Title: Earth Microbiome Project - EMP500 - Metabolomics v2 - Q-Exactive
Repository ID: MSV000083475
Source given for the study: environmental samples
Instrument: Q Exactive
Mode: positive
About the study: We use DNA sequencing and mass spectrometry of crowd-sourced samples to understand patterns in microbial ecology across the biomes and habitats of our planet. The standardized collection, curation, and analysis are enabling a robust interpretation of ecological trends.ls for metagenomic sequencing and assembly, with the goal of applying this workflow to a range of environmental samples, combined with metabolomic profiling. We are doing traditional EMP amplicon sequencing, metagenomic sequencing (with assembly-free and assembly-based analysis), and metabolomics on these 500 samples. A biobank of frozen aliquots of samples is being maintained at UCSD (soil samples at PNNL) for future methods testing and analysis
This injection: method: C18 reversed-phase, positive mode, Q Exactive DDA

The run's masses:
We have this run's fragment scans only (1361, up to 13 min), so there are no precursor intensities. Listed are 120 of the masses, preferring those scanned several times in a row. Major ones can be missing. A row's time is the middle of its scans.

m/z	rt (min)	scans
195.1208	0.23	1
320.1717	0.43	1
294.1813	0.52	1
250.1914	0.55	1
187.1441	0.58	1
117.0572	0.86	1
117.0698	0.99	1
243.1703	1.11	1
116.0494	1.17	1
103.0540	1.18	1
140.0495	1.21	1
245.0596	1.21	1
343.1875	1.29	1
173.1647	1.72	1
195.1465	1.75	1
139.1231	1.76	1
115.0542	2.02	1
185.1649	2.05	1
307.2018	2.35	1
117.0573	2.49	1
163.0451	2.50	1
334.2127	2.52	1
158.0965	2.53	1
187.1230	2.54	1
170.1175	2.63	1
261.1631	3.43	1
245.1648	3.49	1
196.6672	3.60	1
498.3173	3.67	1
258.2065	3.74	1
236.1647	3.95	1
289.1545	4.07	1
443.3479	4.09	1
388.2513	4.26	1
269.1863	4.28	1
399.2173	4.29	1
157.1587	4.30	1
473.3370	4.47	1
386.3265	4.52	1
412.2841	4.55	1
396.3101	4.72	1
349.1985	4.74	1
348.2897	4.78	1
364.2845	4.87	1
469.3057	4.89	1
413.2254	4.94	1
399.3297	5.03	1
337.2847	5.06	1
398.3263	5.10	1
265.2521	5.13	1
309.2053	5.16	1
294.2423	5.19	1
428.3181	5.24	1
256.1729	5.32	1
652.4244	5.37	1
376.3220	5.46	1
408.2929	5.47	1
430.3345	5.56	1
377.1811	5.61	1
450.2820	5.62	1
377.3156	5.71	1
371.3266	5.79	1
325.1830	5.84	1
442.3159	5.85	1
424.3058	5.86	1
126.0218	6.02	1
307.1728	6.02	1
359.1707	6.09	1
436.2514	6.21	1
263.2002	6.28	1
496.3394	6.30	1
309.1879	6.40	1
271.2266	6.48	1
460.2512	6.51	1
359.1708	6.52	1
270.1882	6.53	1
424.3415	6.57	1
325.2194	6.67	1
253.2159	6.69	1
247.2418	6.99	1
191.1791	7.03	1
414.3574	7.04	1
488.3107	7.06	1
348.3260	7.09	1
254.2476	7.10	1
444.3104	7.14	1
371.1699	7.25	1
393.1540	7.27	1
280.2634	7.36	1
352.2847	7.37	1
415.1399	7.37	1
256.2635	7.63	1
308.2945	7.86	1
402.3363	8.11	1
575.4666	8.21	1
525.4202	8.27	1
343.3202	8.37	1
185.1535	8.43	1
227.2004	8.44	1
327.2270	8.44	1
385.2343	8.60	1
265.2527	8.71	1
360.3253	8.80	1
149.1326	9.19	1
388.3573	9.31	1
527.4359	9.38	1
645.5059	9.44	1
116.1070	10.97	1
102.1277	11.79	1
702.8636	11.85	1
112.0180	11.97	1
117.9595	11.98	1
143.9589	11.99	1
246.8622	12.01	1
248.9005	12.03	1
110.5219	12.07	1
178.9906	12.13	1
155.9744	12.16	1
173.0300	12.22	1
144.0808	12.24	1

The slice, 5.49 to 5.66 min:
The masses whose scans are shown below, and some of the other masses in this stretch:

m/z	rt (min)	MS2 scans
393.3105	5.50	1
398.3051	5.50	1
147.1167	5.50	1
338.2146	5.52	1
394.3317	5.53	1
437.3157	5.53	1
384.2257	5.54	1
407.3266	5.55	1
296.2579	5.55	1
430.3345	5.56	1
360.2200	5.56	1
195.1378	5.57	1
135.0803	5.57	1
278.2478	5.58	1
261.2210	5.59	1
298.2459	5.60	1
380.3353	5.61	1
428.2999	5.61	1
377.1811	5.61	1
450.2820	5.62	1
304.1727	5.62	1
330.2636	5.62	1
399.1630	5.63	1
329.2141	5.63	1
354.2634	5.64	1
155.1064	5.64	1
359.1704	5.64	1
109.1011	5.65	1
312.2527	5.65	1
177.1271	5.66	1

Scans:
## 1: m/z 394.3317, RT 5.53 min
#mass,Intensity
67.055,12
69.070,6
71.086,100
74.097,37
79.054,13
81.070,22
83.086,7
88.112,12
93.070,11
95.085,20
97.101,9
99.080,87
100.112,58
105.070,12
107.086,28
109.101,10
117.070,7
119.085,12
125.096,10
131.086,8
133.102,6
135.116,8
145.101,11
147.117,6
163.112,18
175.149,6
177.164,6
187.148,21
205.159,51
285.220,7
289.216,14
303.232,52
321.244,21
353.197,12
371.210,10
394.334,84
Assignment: Tentative composition C24H44NO3+. (p = 0.80).
Peak assignments: 394.334: precursor | 205.159: C14H21O+ | 187.148: C14H19+ | 177.164: C13H21+ | 175.149: C13H19+ | 163.112: C11H15O+ | 147.117: C11H15+ | 145.101: C11H13+ | 135.116: C10H15+ | 133.102: C10H13+ | 131.086: C10H11+ | 125.096: C8H13O+ | 119.085: C9H11+ | 117.070: C9H9+ | 109.101: C8H13+ | 107.086: C8H11+ | 105.070: C8H9+ | 100.112: C6H14N+ | 99.080: C6H11O+ | 97.101: C7H13+ | 95.085: C7H11+ | 93.070: C7H9+ | 88.112: C5H14N+ | 83.086: C6H11+ | 81.070: C6H9+ | 79.054: C6H7+ | 74.097: C4H12N+ | 71.086: C5H11+ | 69.070: C5H9+ | 67.055: C5H7+

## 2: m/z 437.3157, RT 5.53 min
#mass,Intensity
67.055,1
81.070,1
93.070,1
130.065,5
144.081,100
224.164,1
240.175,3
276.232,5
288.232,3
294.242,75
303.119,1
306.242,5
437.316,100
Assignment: Ion C28H41N2O2+, likely [M+H]+ of C28H40N2O2; structure open. (p = 0.95).
Peak assignments: 437.316: precursor | 306.242: C19H32NO2+ | 294.242: C18H32NO2+ | 276.232: C18H30NO+ | 144.081: C10H10N+ | 130.065: C9H8N+
Structure candidates for C28H40N2O2 [M+H]+, most likely first: O=C(O)CCCCC=CCC=CCC=CCCCCCNCCc1c[nH]c2ccccc12 (in silico), p=0.12 | none of these, p=0.88

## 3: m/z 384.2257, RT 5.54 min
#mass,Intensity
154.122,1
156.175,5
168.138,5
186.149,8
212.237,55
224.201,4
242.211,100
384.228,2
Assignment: By mass alone: 156.175 C10H22N+. Candidate ion formulas, none certain: C20H31N3NaO3+, score 0.09.

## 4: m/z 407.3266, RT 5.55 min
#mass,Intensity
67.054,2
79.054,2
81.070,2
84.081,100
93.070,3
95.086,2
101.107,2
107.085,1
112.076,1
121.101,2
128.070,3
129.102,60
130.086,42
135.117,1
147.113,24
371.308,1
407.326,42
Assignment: Ion C24H43N2O3+, likely [M+H]+ of C24H42N2O3; structure open. (p = 0.99).
Peak assignments: 407.326: precursor | 147.113: C6H15N2O2+ | 130.086: C6H12NO2+ | 129.102: C6H13N2O+ | 84.081: C5H10N+

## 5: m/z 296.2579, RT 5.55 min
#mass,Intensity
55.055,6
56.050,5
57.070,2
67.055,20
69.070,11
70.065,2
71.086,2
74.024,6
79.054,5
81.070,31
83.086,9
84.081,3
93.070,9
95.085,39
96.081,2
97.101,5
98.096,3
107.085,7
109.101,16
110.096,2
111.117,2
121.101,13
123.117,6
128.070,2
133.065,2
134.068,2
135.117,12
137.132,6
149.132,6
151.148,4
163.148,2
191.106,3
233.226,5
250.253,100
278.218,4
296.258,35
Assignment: Composition C18H34NO2+; not identified further. (p = 0.99).
Peak assignments: 296.258: precursor | 250.253: C17H32N+ | 233.226: C17H29+ | 151.148: C11H19+ | 149.132: C11H17+ | 137.132: C10H17+ | 135.117: C10H15+ | 123.117: C9H15+ | 121.101: C9H13+ | 109.101: C8H13+ | 107.085: C8H11+ | 97.101: C7H13+ | 95.085: C7H11+ | 93.070: C7H9+ | 83.086: C6H11+ | 81.070: C6H9+ | 79.054: C6H7+ | 74.024: C2H4NO2+ | 69.070: C5H9+ | 67.055: C5H7+ | 56.050: C3H6N+ | 55.055: C4H7+

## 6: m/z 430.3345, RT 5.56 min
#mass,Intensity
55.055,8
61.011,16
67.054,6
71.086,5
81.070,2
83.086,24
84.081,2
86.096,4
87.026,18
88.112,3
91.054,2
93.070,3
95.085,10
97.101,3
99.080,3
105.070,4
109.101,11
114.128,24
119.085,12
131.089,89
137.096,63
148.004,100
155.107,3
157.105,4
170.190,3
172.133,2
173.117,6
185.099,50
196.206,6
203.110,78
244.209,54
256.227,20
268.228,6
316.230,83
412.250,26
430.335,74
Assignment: By mass alone: 173.117 C9H17O3+, 137.096 C9H13O+, 119.085 C9H11+, 114.128 C7H16N+, 109.101 C8H13+, 95.085 C7H11+, 83.086 C6H11+, 71.086 C5H11+, 67.054 C5H7+, 55.055 C4H7+.

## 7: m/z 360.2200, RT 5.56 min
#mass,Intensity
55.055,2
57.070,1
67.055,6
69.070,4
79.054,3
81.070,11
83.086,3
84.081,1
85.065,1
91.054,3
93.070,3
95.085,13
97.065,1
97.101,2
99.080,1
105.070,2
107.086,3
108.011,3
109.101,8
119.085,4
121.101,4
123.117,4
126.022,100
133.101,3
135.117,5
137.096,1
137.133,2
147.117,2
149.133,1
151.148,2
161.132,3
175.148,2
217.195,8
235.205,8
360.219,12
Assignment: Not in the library, but it fragments like FA 18:2 amide of taurine offset by -28.0313 = -C2H4. 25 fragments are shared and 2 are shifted. So [M+H]+ of C18H33NO4S. Probably C2H4 fewer (chain two carbons shorter); the site is not known.
Peak assignments: 360.219: precursor | 235.205: C16H27O+ | 217.195: C16H25+ | 175.148: C13H19+ | 161.132: C12H17+ | 151.148: C11H19+ | 149.133: C11H17+ | 147.117: C11H15+ | 137.133: C10H17+ | 135.117: C10H15+ | 133.101: C10H13+ | 126.022: C2H8NO3S+ | 123.117: C9H15+ | 121.101: C9H13+ | 119.085: C9H11+ | 109.101: C8H13+ | 108.011: C2H6NO2S+ | 107.086: C8H11+ | 105.070: C8H9+ | 97.101: C7H13+ | 97.065: C6H9O+ | 95.085: C7H11+ | 93.070: C7H9+ | 91.054: C7H7+ | 83.086: C6H11+ | 81.070: C6H9+ | 79.054: C6H7+ | 69.070: C5H9+ | 67.055: C5H7+ | 57.070: C4H9+ | 55.055: C4H7+

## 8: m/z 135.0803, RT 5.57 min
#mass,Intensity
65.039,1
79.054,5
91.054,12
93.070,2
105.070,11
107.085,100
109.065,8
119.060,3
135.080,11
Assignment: Composition C9H11O+; not identified further. (p = 1.00). Class: Benzene and substituted derivatives.
Peak assignments: 135.080: precursor | 109.065: C7H9O+ | 107.085: C8H11+ | 105.070: C8H9+ | 91.054: C7H7+ | 79.054: C6H7+

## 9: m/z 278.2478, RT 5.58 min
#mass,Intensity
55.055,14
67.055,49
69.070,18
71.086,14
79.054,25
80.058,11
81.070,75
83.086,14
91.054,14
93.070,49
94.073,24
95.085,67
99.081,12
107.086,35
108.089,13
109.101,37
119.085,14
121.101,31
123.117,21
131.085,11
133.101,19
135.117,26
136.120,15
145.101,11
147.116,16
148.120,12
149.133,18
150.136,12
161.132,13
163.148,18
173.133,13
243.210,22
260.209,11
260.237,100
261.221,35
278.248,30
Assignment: A weak lead: FA 18:3 amide, C18H31NO, [M+H]+. (p = 0.62).
Peak assignments: 278.248: precursor | 261.221: C18H29O+ | 260.237: C18H30N+ | 243.210: C18H27+ | 163.148: C12H19+ | 161.132: C12H17+ | 149.133: C11H17+ | 147.116: C11H15+ | 145.101: C11H13+ | 135.117: C10H15+ | 133.101: C10H13+ | 131.085: C10H11+ | 123.117: C9H15+ | 121.101: C9H13+ | 119.085: C9H11+ | 109.101: C8H13+ | 107.086: C8H11+ | 99.081: C6H11O+ | 95.085: C7H11+ | 93.070: C7H9+ | 91.054: C7H7+ | 83.086: C6H11+ | 81.070: C6H9+ | 79.054: C6H7+ | 71.086: C5H11+ | 69.070: C5H9+ | 67.055: C5H7+ | 55.055: C4H7+

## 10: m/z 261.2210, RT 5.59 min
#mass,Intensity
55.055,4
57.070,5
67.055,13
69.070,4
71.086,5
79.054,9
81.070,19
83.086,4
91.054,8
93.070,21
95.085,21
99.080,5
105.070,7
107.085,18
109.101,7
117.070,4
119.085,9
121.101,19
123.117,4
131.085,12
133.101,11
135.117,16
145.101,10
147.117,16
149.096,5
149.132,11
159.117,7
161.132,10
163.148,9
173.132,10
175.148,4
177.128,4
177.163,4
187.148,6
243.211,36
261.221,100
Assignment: Composition C18H29O+; not identified further. (p = 1.00).
Peak assignments: 261.221: precursor | 243.211: C18H27+ | 187.148: C14H19+ | 177.163: C13H21+ | 177.128: C12H17O+ | 175.148: C13H19+ | 173.132: C13H17+ | 163.148: C12H19+ | 161.132: C12H17+ | 159.117: C12H15+ | 149.132: C11H17+ | 149.096: C10H13O+ | 147.117: C11H15+ | 145.101: C11H13+ | 135.117: C10H15+ | 133.101: C10H13+ | 131.085: C10H11+ | 123.117: C9H15+ | 121.101: C9H13+ | 119.085: C9H11+ | 117.070: C9H9+ | 109.101: C8H13+ | 107.085: C8H11+ | 105.070: C8H9+ | 99.080: C6H11O+ | 95.085: C7H11+ | 93.070: C7H9+ | 91.054: C7H7+ | 83.086: C6H11+ | 81.070: C6H9+ | 79.054: C6H7+ | 71.086: C5H11+ | 69.070: C5H9+ | 67.055: C5H7+ | 57.070: C4H9+ | 55.055: C4H7+

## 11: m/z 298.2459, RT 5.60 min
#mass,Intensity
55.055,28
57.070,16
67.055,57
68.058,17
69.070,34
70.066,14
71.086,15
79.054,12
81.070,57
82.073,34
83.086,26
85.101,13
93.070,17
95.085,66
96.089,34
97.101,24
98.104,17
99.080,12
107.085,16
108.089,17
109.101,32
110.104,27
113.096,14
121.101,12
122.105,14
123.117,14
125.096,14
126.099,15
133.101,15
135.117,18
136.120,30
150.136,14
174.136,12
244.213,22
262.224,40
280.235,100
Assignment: Neutral losses: H2O to 280.235, 2 H2O to 262.224, 3 H2O to 244.213. By mass alone: 97.101 C7H13+, 95.085 C7H11+, 93.070 C7H9+, 85.101 C6H13+, 83.086 C6H11+, 81.070 C6H9+, 79.054 C6H7+, 71.086 C5H11+, 70.066 C4H8N+, 69.070 C5H9+, 67.055 C5H7+, 57.070 C4H9+, 55.055 C4H7+.

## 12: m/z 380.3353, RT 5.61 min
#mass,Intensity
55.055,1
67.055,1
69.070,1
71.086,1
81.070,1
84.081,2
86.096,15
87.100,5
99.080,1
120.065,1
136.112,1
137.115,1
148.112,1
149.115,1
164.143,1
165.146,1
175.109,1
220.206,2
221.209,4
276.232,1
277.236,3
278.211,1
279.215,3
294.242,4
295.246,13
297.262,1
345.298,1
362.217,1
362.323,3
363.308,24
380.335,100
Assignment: Neutral losses: NH3 to 363.308. By mass alone: 86.096 C5H12N+, 84.081 C5H10N+, 69.070 C5H9+. Possible markers: 86.096 (leucine or isoleucine immonium).

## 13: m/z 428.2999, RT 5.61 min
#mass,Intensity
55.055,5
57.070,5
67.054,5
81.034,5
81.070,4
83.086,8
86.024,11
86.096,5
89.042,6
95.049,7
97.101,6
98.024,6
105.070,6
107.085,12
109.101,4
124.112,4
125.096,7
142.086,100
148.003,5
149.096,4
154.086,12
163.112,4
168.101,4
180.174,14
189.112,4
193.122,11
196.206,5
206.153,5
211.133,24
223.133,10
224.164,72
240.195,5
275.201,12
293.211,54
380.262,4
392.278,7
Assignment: Tentative composition C23H42NO6+. (p = 0.54).
Peak assignments: 293.211: C18H29O3+ | 240.195: C14H26NO2+ | 224.164: C13H22NO2+ | 223.133: C13H19O3+ | 211.133: C12H19O3+ | 206.153: C13H20NO+ | 196.206: C13H26N+ | 193.122: C12H17O2+ | 189.112: C9H17O4+ | 180.174: C12H22N+ | 163.112: C11H15O+ | 154.086: C8H12NO2+ | 149.096: C10H13O+ | 142.086: C7H12NO2+ | 125.096: C8H13O+ | 124.112: C8H14N+ | 109.101: C8H13+ | 107.085: C8H11+ | 105.070: C8H9+ | 98.024: C4H4NO2+ | 97.101: C7H13+ | 95.049: C6H7O+ | 86.096: C5H12N+ | 86.024: C3H4NO2+ | 83.086: C6H11+ | 81.070: C6H9+ | 81.034: C5H5O+ | 67.054: C5H7+ | 57.070: C4H9+ | 55.055: C4H7+

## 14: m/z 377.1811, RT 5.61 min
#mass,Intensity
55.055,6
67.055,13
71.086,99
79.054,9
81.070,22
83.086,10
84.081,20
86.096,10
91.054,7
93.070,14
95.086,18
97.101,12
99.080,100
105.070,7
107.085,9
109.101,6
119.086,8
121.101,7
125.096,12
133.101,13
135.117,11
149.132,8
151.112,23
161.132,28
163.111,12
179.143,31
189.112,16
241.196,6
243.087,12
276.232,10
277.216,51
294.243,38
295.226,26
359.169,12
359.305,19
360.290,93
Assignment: Neutral losses: H2O to 359.169. By mass alone: 163.111 C11H15O+, 161.132 C12H17+, 151.112 C10H15O+, 149.132 C11H17+, 135.117 C10H15+, 133.101 C10H13+, 125.096 C8H13O+, 121.101 C9H13+, 119.086 C9H11+, 109.101 C8H13+, 107.085 C8H11+, 105.070 C8H9+, 99.080 C6H11O+, 97.101 C7H13+, 95.086 C7H11+, 93.070 C7H9+, 91.054 C7H7+, 86.096 C5H12N+, 84.081 C5H10N+, 83.086 C6H11+, 81.070 C6H9+, 79.054 C6H7+, 71.086 C5H11+, 67.055 C5H7+, 55.055 C4H7+. Possible markers: 84.081 (lysine or pipecolate immonium).

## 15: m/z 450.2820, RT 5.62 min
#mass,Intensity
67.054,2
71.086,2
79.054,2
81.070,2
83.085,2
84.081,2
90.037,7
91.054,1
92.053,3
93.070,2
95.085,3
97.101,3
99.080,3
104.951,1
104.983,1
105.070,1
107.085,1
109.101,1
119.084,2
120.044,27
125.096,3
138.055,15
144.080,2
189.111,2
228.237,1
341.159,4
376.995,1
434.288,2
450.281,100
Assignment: By mass alone: 138.055 C7H8NO2+, 125.096 C8H13O+, 105.070 C8H9+, 99.080 C6H11O+, 97.101 C7H13+, 95.085 C7H11+, 93.070 C7H9+, 84.081 C5H10N+, 83.085 C6H11+, 81.070 C6H9+, 79.054 C6H7+, 71.086 C5H11+, 67.054 C5H7+.

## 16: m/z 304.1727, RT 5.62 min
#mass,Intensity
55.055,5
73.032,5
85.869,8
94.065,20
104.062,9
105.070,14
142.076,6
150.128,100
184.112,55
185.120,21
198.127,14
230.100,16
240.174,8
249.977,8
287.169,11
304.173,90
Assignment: Candidate ion formulas, none certain: C18H26NOS+, score 0.75. The first would be C18H25NOS as [M+H]+. Assuming C18H26NOS+: fragments: 240.174 C17H22N+, 230.100 C14H16NS+, 198.127 C14H16N+, 184.112 C13H14N+, 150.128 C10H16N+, 105.070 C8H9+, 94.065 C6H8N+, 55.055 C4H7+.

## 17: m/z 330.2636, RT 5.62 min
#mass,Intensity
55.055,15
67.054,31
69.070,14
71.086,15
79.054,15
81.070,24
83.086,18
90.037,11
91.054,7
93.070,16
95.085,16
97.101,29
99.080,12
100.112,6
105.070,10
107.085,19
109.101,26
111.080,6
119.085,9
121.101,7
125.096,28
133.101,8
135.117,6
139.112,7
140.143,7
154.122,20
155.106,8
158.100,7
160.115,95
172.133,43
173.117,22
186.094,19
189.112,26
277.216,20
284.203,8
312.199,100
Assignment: Tentative composition C18H36NO4+. (p = 0.84).
Peak assignments: 277.216: C18H29O2+ | 189.112: C9H17O4+ | 173.117: C9H17O3+ | 172.133: C9H18NO2+ | 155.106: C9H15O2+ | 154.122: C9H16NO+ | 139.112: C9H15O+ | 135.117: C10H15+ | 133.101: C10H13+ | 125.096: C8H13O+ | 121.101: C9H13+ | 119.085: C9H11+ | 111.080: C7H11O+ | 109.101: C8H13+ | 107.085: C8H11+ | 105.070: C8H9+ | 99.080: C6H11O+ | 97.101: C7H13+ | 95.085: C7H11+ | 93.070: C7H9+ | 91.054: C7H7+ | 83.086: C6H11+ | 81.070: C6H9+ | 79.054: C6H7+ | 71.086: C5H11+ | 69.070: C5H9+ | 67.054: C5H7+ | 55.055: C4H7+

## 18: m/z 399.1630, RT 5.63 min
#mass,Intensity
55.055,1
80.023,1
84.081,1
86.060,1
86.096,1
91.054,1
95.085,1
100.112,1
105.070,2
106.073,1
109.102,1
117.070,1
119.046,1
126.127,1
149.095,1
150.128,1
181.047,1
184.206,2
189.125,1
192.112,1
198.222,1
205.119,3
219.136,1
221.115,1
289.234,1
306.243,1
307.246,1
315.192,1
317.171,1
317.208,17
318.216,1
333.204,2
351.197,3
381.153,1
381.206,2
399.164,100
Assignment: By mass alone: 105.070 C8H9+, 91.054 C7H7+, 84.081 C5H10N+.

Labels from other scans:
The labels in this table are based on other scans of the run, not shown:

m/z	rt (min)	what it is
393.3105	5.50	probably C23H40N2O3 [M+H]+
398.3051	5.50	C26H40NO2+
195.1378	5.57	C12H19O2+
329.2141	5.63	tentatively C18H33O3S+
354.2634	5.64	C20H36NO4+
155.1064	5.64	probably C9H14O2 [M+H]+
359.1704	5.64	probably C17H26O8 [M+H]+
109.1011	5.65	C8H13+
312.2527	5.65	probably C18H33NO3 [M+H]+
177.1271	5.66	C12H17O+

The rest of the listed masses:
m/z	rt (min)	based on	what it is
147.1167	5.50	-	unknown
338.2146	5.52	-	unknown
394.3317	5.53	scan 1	tentatively C24H44NO3+
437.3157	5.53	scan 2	probably C28H40N2O2 [M+H]+
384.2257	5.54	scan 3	unknown
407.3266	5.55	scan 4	probably C24H42N2O3 [M+H]+
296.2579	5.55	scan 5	C18H34NO2+
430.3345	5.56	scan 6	unknown
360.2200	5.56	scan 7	probably C18H33NO4S [M+H]+
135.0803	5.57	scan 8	C9H11O+
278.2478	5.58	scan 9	tentatively FA 18:3 amide, C18H31NO [M+H]+
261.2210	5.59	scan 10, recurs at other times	C18H29O+ (perhaps background, or a peak's tail)
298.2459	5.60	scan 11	unknown
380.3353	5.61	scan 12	unknown
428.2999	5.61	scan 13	tentatively C23H42NO6+
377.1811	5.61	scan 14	unknown
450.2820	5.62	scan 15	unknown
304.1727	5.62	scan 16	unknown
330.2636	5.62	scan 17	tentatively C18H36NO4+
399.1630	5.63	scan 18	unknown